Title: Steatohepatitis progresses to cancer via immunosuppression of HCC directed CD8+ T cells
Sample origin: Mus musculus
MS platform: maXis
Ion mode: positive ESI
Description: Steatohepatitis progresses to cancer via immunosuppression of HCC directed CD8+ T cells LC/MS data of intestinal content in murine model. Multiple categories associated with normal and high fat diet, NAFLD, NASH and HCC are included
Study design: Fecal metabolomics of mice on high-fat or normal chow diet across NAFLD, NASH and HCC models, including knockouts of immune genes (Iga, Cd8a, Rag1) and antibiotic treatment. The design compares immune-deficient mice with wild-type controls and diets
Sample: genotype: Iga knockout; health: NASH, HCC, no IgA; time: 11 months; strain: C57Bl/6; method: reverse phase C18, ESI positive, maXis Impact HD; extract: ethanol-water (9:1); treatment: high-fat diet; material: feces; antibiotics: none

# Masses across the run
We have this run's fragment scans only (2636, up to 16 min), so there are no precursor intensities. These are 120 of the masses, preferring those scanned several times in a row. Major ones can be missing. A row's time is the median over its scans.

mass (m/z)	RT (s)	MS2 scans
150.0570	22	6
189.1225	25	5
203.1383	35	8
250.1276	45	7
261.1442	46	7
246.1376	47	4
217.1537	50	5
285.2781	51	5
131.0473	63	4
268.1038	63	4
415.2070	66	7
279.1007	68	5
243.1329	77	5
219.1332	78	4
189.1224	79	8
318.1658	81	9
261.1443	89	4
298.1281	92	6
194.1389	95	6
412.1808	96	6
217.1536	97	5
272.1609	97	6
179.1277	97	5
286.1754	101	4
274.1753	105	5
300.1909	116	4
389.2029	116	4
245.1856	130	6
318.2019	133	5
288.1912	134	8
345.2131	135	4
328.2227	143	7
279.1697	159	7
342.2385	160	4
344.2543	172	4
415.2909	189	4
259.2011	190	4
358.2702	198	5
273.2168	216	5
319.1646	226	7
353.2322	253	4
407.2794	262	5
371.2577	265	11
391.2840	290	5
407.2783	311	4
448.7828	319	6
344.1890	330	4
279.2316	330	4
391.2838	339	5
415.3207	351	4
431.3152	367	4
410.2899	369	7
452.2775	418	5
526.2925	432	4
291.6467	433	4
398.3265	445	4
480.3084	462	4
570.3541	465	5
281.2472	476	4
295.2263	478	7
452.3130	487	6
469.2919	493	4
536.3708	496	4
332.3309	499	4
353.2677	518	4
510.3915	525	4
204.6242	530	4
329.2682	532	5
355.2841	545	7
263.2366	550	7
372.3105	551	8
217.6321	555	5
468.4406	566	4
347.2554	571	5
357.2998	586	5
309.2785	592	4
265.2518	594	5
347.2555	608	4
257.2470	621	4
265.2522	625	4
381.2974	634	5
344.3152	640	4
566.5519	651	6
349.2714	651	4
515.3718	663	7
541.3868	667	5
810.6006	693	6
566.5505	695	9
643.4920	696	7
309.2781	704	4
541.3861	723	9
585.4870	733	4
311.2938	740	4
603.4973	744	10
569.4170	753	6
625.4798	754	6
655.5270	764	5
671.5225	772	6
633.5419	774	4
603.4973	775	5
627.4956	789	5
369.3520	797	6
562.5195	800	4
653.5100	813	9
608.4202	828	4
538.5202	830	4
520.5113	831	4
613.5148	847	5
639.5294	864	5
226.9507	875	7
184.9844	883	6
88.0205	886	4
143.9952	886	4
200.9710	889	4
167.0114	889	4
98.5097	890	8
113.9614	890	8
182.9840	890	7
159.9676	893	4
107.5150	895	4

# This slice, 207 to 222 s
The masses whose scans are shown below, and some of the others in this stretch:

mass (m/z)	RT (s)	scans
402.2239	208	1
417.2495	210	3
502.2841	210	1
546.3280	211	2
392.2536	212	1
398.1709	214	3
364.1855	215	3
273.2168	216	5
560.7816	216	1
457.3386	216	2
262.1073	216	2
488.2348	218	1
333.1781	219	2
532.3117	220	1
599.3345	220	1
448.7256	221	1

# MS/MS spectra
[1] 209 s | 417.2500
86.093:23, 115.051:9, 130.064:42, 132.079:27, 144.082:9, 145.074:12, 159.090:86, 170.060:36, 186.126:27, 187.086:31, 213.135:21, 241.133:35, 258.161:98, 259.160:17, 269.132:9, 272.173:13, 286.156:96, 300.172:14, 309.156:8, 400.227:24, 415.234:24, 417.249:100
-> Likely formula C22H32N4O4 ([M+H]+, ion C22H33N4O4+).
Ranked candidates for C22H32N4O4 [M+H]+: 0.14 CC(C)CC(NC(=O)C(NC(=O)C(N)Cc1c[nH]c2ccccc12)C(C)C)C(=O)O; 0.10 CCC(C)C(NC(=O)C(NC(=O)C(N)Cc1c[nH]c2ccccc12)C(C)C)C(=O)O; 0.76 other
Annotated peaks: 417.249: precursor; 309.156: C14H21N4O4+; 300.172: C19H24O3+•; 286.156: C18H22O3+•; 272.173: C16H22N3O+; 258.161: C17H22O2+•; 241.133: C15H17N2O+; 187.086: C11H11N2O+; 186.126: C13H16N+; 170.060: C11H8NO+; 130.064: C9H8N+

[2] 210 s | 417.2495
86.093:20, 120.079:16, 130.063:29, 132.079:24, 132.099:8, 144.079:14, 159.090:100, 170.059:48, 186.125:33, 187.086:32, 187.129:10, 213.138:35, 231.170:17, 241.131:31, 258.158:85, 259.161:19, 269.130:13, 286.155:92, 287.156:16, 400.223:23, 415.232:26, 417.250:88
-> The ion is C22H33N4O4+.
Annotated peaks: 417.250: precursor; 400.223: C22H30N3O4+ loss of NH3; 286.155: C16H20N3O2+; 258.158: C15H20N3O+; 241.131: C12H19NO4+•; 231.170: C11H23N2O3+; 213.138: C14H17N2+; 187.086: C11H11N2O+; 170.059: C11H8NO+; 132.079: C9H10N+

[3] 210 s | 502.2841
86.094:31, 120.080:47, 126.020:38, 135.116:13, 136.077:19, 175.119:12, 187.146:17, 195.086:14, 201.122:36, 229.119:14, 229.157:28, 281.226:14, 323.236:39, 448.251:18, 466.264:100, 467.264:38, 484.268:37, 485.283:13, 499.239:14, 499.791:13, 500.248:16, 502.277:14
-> Likely formula C25H43NO7S ([M+H]+, ion C25H44NO7S+).

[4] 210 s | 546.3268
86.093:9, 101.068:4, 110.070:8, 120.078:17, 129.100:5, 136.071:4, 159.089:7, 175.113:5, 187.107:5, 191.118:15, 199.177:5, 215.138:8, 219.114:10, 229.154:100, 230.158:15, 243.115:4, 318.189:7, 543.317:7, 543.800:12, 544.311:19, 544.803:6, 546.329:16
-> Likely formula C28H43N5O6 ([M+H]+, ion C28H44N5O6+). Likely class: Polypeptides. This scan alone may not settle the call.
Annotated peaks: 546.329: precursor; 243.115: C19H15+; 229.154: C11H21N2O3+; 215.138: C10H19N2O3+; 191.118: C11H15N2O+; 187.107: C8H15N2O3+; 136.071: C3H10N3O3+; 110.070: C5H8N3+

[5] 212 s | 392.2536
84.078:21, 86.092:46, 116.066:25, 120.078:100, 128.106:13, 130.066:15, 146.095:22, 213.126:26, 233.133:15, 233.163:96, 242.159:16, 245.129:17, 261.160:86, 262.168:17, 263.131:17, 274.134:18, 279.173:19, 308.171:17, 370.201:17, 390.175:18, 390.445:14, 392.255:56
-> Likely formula C21H33N3O4 ([M+H]+, ion C21H34N3O4+).
Ranked candidates for C21H33N3O4 [M+H]+: 0.07 Ile-Phe-Ile, CCC(C)C(N)C(=O)NC(Cc1ccccc1)C(=O)NC(C(=O)O)C(C)CC; 0.06 Phe-Ile-Leu, CCC(C)C(NC(=O)C(N)Cc1ccccc1)C(=O)NC(CC(C)C)C(=O)O; 0.06 Leu-Phe-Leu, CC(C)CC(N)C(=O)NC(Cc1ccccc1)C(=O)NC(CC(C)C)C(=O)O; 0.05 Leu-Phe-Ile, CCC(C)C(NC(=O)C(Cc1ccccc1)NC(=O)C(N)CC(C)C)C(=O)O; 0.05 Phe-Leu-Leu, CC(C)CC(NC(=O)C(CC(C)C)NC(=O)C(N)Cc1ccccc1)C(=O)O; 0.71 other
Annotated peaks: 392.255: precursor; 308.171: C16H24N2O4+•; 279.173: C20H23O+; 263.131: C18H17NO+•; 262.168: C15H22N2O2+•; 261.160: C15H21N2O2+; 233.163: C14H21N2O+; 213.126: C15H17O+; 130.066: C9H8N+; 128.106: C7H14NO+

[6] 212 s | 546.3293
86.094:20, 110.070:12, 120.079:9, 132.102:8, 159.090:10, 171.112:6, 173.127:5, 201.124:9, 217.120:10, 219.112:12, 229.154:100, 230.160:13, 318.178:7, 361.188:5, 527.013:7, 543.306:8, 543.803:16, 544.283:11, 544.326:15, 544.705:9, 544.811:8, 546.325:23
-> Best ion formula, uncertain: C28H44N5O6+.
Annotated peaks: 546.325: precursor; 318.178: C17H24N3O3+; 229.154: C11H21N2O3+; 219.112: C12H15N2O2+; 217.120: C14H17O2+; 173.127: C8H17N2O2+; 171.112: C8H15N2O2+; 132.102: C6H14NO2+; 120.079: C8H10N+; 110.070: C5H8N3+

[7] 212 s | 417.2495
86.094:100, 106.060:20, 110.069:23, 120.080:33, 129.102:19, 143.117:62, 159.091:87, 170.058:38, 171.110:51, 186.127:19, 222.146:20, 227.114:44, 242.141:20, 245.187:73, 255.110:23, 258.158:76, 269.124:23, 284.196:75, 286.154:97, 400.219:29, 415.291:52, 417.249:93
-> Likely formula C22H32N4O4 ([M+H]+, ion C22H33N4O4+).
Ranked candidates for C22H32N4O4 [M+H]+: 0.13 CC(C)CC(NC(=O)C(NC(=O)C(N)Cc1c[nH]c2ccccc12)C(C)C)C(=O)O; 0.12 CCC(C)C(NC(=O)C(Cc1c[nH]c2ccccc12)NC(=O)C(N)C(C)C)C(=O)O; 0.08 CCC(C)C(NC(=O)C(NC(=O)C(N)Cc1c[nH]c2ccccc12)C(C)C)C(=O)O; 0.03 CCCC(NC(=O)C(N)Cc1c[nH]c2ccccc12)C(=O)NC(C(=O)O)C(C)CC (in silico); 0.64 other
Annotated peaks: 417.249: precursor; 400.219: C22H30N3O4+ loss of NH3; 286.154: C16H20N3O2+; 284.196: C14H26N3O3+; 269.124: C11H17N4O4+; 258.158: C15H20N3O+; 245.187: C15H23N3+•; 242.141: C15H18N2O+•; 227.114: C11H17NO4+•; 222.146: C11H18N4O+•; 186.127: C13H16N+; 170.058: C11H8NO+; 159.091: C10H11N2+; 143.117: C7H15N2O+; 129.102: C6H13N2O+; 120.080: C8H10N+

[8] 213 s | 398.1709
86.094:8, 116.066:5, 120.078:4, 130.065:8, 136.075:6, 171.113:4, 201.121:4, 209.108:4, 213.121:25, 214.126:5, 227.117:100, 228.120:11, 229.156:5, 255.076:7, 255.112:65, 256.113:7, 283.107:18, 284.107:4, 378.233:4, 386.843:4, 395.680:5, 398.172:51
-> Likely formula C21H23N3O5 ([M+H]+, ion C21H24N3O5+).
Ranked candidates for C21H23N3O5 [M+H]+: 0.21 O=C(Cc1c[nH]c2ccccc12)C(=O)N1CCCC1C(=O)N1CCCC1C(=O)O (in silico); 0.79 other
Annotated peaks: 398.172: precursor; 284.107: C20H14NO+; 283.107: C16H15N2O3+; 255.112: C15H15N2O2+; 255.076: C14H11N2O3+; 227.117: C14H15N2O+; 213.121: C10H17N2O3+; 209.108: C14H13N2+; 136.075: C8H10NO+; 130.065: C9H8N+

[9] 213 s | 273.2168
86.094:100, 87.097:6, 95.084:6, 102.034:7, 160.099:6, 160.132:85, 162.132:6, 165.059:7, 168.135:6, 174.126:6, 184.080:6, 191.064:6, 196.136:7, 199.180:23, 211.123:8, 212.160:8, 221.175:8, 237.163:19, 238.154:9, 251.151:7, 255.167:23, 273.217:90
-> Likely formula C14H28N2O3 ([M+H]+, ion C14H29N2O3+).

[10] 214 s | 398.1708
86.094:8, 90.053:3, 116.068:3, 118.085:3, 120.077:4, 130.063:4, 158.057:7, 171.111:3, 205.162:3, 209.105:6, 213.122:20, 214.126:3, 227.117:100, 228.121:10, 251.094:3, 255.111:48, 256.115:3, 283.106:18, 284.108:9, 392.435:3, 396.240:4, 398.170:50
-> Likely formula C21H23N3O5 ([M+H]+, ion C21H24N3O5+).
Ranked candidates for C21H23N3O5 [M+H]+: 0.21 O=C(Cc1c[nH]c2ccccc12)C(=O)N1CCCC1C(=O)N1CCCC1C(=O)O (in silico); 0.79 other
Annotated peaks: 398.170: precursor; 283.106: C16H15N2O3+; 255.111: C15H15N2O2+; 227.117: C14H15N2O+; 213.122: C10H17N2O3+; 209.105: C14H13N2+; 120.077: C3H10N3O2+

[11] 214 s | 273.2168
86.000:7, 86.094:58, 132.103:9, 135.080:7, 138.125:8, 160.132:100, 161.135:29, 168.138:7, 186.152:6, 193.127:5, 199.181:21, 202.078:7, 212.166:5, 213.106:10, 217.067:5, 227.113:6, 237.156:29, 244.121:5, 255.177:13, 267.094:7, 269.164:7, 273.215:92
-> The ion is C14H29N2O3+. This scan alone may not settle the call.

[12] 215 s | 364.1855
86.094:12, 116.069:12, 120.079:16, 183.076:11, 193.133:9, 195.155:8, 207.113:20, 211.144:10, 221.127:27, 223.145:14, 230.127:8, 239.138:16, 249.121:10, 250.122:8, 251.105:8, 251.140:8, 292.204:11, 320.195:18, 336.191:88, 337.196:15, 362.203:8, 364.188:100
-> Tentative formulas, best first: C18H26N3O5+, score 0.14. Losses from the precursor: CO to 336.191, CO2 to 320.195.

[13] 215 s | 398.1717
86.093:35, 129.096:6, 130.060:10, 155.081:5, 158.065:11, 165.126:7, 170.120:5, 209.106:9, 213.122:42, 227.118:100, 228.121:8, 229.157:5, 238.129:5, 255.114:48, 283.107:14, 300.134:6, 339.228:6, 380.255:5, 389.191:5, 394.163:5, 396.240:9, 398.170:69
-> Likely formula C21H23N3O5 ([M+H]+, ion C21H24N3O5+). This scan alone may not settle the call.
Annotated peaks: 398.170: precursor; 300.134: C16H18N3O3+ loss of C5H6O2; 283.107: C16H15N2O3+; 255.114: C20H15+; 227.118: C14H15N2O+; 213.122: C10H17N2O3+; 209.106: C14H13N2+; 165.126: C11H17O+; 155.081: C7H11N2O2+; 130.060: C4H8N3O2+

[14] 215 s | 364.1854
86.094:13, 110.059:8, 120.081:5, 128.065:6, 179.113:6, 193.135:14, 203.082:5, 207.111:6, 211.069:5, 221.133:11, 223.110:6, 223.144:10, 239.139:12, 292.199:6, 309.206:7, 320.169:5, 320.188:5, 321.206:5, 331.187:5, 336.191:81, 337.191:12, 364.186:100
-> Best ion formula, uncertain: C18H26N3O5+. This scan alone may not settle the call.
Annotated peaks: 364.186: precursor; 336.191: C17H26N3O4+ loss of CO; 292.199: C16H26N3O2+ loss of C2O3; 239.139: C12H19N2O3+; 223.144: C12H19N2O2+; 223.110: C16H15O+; 207.111: C11H15N2O2+; 110.059: C6H8NO+

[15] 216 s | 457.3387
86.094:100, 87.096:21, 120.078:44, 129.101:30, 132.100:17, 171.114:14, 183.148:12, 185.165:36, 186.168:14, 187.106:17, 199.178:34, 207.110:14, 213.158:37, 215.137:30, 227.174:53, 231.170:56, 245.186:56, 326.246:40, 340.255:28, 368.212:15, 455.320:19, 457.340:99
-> Likely formula C23H44N4O5 ([M+H]+, ion C23H45N4O5+).
Annotated peaks: 457.340: precursor; 326.246: C22H32NO+; 245.186: C12H25N2O3+; 231.170: C11H23N2O3+; 227.174: C12H23N2O2+; 213.158: C11H21N2O2+; 185.165: C10H21N2O+; 183.148: C10H19N2O+; 129.101: C6H13N2O+

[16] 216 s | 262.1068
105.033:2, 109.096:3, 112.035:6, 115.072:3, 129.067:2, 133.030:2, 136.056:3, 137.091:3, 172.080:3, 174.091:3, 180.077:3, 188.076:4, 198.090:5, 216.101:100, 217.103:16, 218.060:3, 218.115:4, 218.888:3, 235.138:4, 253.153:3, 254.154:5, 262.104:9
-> The ion is C14H16NO4+. This scan alone may not settle the call.
Annotated peaks: 262.104: precursor; 218.115: C13H16NO2+ loss of CO2; 216.101: C13H14NO2+ loss of CH2O2; 198.090: C13H12NO+ loss of CH2O2 + H2O

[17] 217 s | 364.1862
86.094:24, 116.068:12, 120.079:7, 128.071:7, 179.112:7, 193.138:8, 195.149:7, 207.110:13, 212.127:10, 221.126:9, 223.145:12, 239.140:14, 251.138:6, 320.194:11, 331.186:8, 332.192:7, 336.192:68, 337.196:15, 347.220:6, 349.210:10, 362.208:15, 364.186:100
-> The ion is C18H26N3O5+. This scan alone may not settle the call.
Annotated peaks: 364.186: precursor; 336.192: C17H26N3O4+ loss of CO; 320.194: C17H26N3O3+ loss of CO2; 251.138: C13H19N2O3+; 239.140: C15H17N3+•; 221.126: C12H17N2O2+; 212.127: C11H18NO3+; 195.149: C11H19N2O+

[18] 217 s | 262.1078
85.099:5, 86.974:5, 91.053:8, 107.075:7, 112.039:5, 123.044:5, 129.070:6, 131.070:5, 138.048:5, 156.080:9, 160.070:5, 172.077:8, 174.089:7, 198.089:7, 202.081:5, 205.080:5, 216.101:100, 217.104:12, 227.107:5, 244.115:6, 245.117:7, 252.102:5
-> Likely formula C14H15NO4 ([M+H]+, ion C14H16NO4+).
Annotated peaks: 216.101: C13H14NO2+ loss of CH2O2; 198.089: C13H12NO+ loss of CH2O2 + H2O; 156.080: C11H10N+; 131.070: C6H11O3+; 129.070: C10H9+; 123.044: C7H7O2+; 112.039: C5H6NO2+

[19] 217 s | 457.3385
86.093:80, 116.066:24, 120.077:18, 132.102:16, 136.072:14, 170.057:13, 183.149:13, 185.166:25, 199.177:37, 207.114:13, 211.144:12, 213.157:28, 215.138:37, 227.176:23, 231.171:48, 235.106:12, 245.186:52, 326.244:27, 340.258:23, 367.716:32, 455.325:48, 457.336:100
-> The ion is C23H45N4O5+. This scan alone may not settle the call.

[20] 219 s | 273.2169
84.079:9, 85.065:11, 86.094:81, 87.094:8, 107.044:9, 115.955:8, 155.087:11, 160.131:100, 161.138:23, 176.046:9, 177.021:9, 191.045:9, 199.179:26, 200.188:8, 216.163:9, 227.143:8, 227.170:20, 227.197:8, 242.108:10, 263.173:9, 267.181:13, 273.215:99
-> Best ion formula, uncertain: C14H29N2O3+. This scan alone may not settle the call. Some main peaks are unassigned, so the spectrum may be mixed.

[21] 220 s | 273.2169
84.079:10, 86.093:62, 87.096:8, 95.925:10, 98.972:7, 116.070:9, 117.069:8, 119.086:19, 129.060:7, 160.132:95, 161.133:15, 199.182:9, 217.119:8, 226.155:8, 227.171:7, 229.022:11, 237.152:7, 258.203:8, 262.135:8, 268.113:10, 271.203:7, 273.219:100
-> Fragments with one fitting formula: 116.070 C5H10NO2+.

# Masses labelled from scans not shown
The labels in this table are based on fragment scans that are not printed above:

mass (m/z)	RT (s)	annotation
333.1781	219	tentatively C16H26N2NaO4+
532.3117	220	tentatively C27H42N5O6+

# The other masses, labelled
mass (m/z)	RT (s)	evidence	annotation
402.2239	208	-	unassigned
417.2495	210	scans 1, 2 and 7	probably C22H32N4O4 [M+H]+
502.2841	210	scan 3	probably C25H43NO7S [M+H]+
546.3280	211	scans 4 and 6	probably C28H43N5O6 [M+H]+
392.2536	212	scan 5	probably C21H33N3O4 [M+H]+
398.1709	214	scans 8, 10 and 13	probably C21H23N3O5 [M+H]+
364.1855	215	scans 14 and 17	tentatively C18H26N3O5+
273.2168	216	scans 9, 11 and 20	probably C14H28N2O3 [M+H]+
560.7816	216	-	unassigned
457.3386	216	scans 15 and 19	probably C23H44N4O5 [M+H]+
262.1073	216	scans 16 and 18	probably C14H15NO4 [M+H]+
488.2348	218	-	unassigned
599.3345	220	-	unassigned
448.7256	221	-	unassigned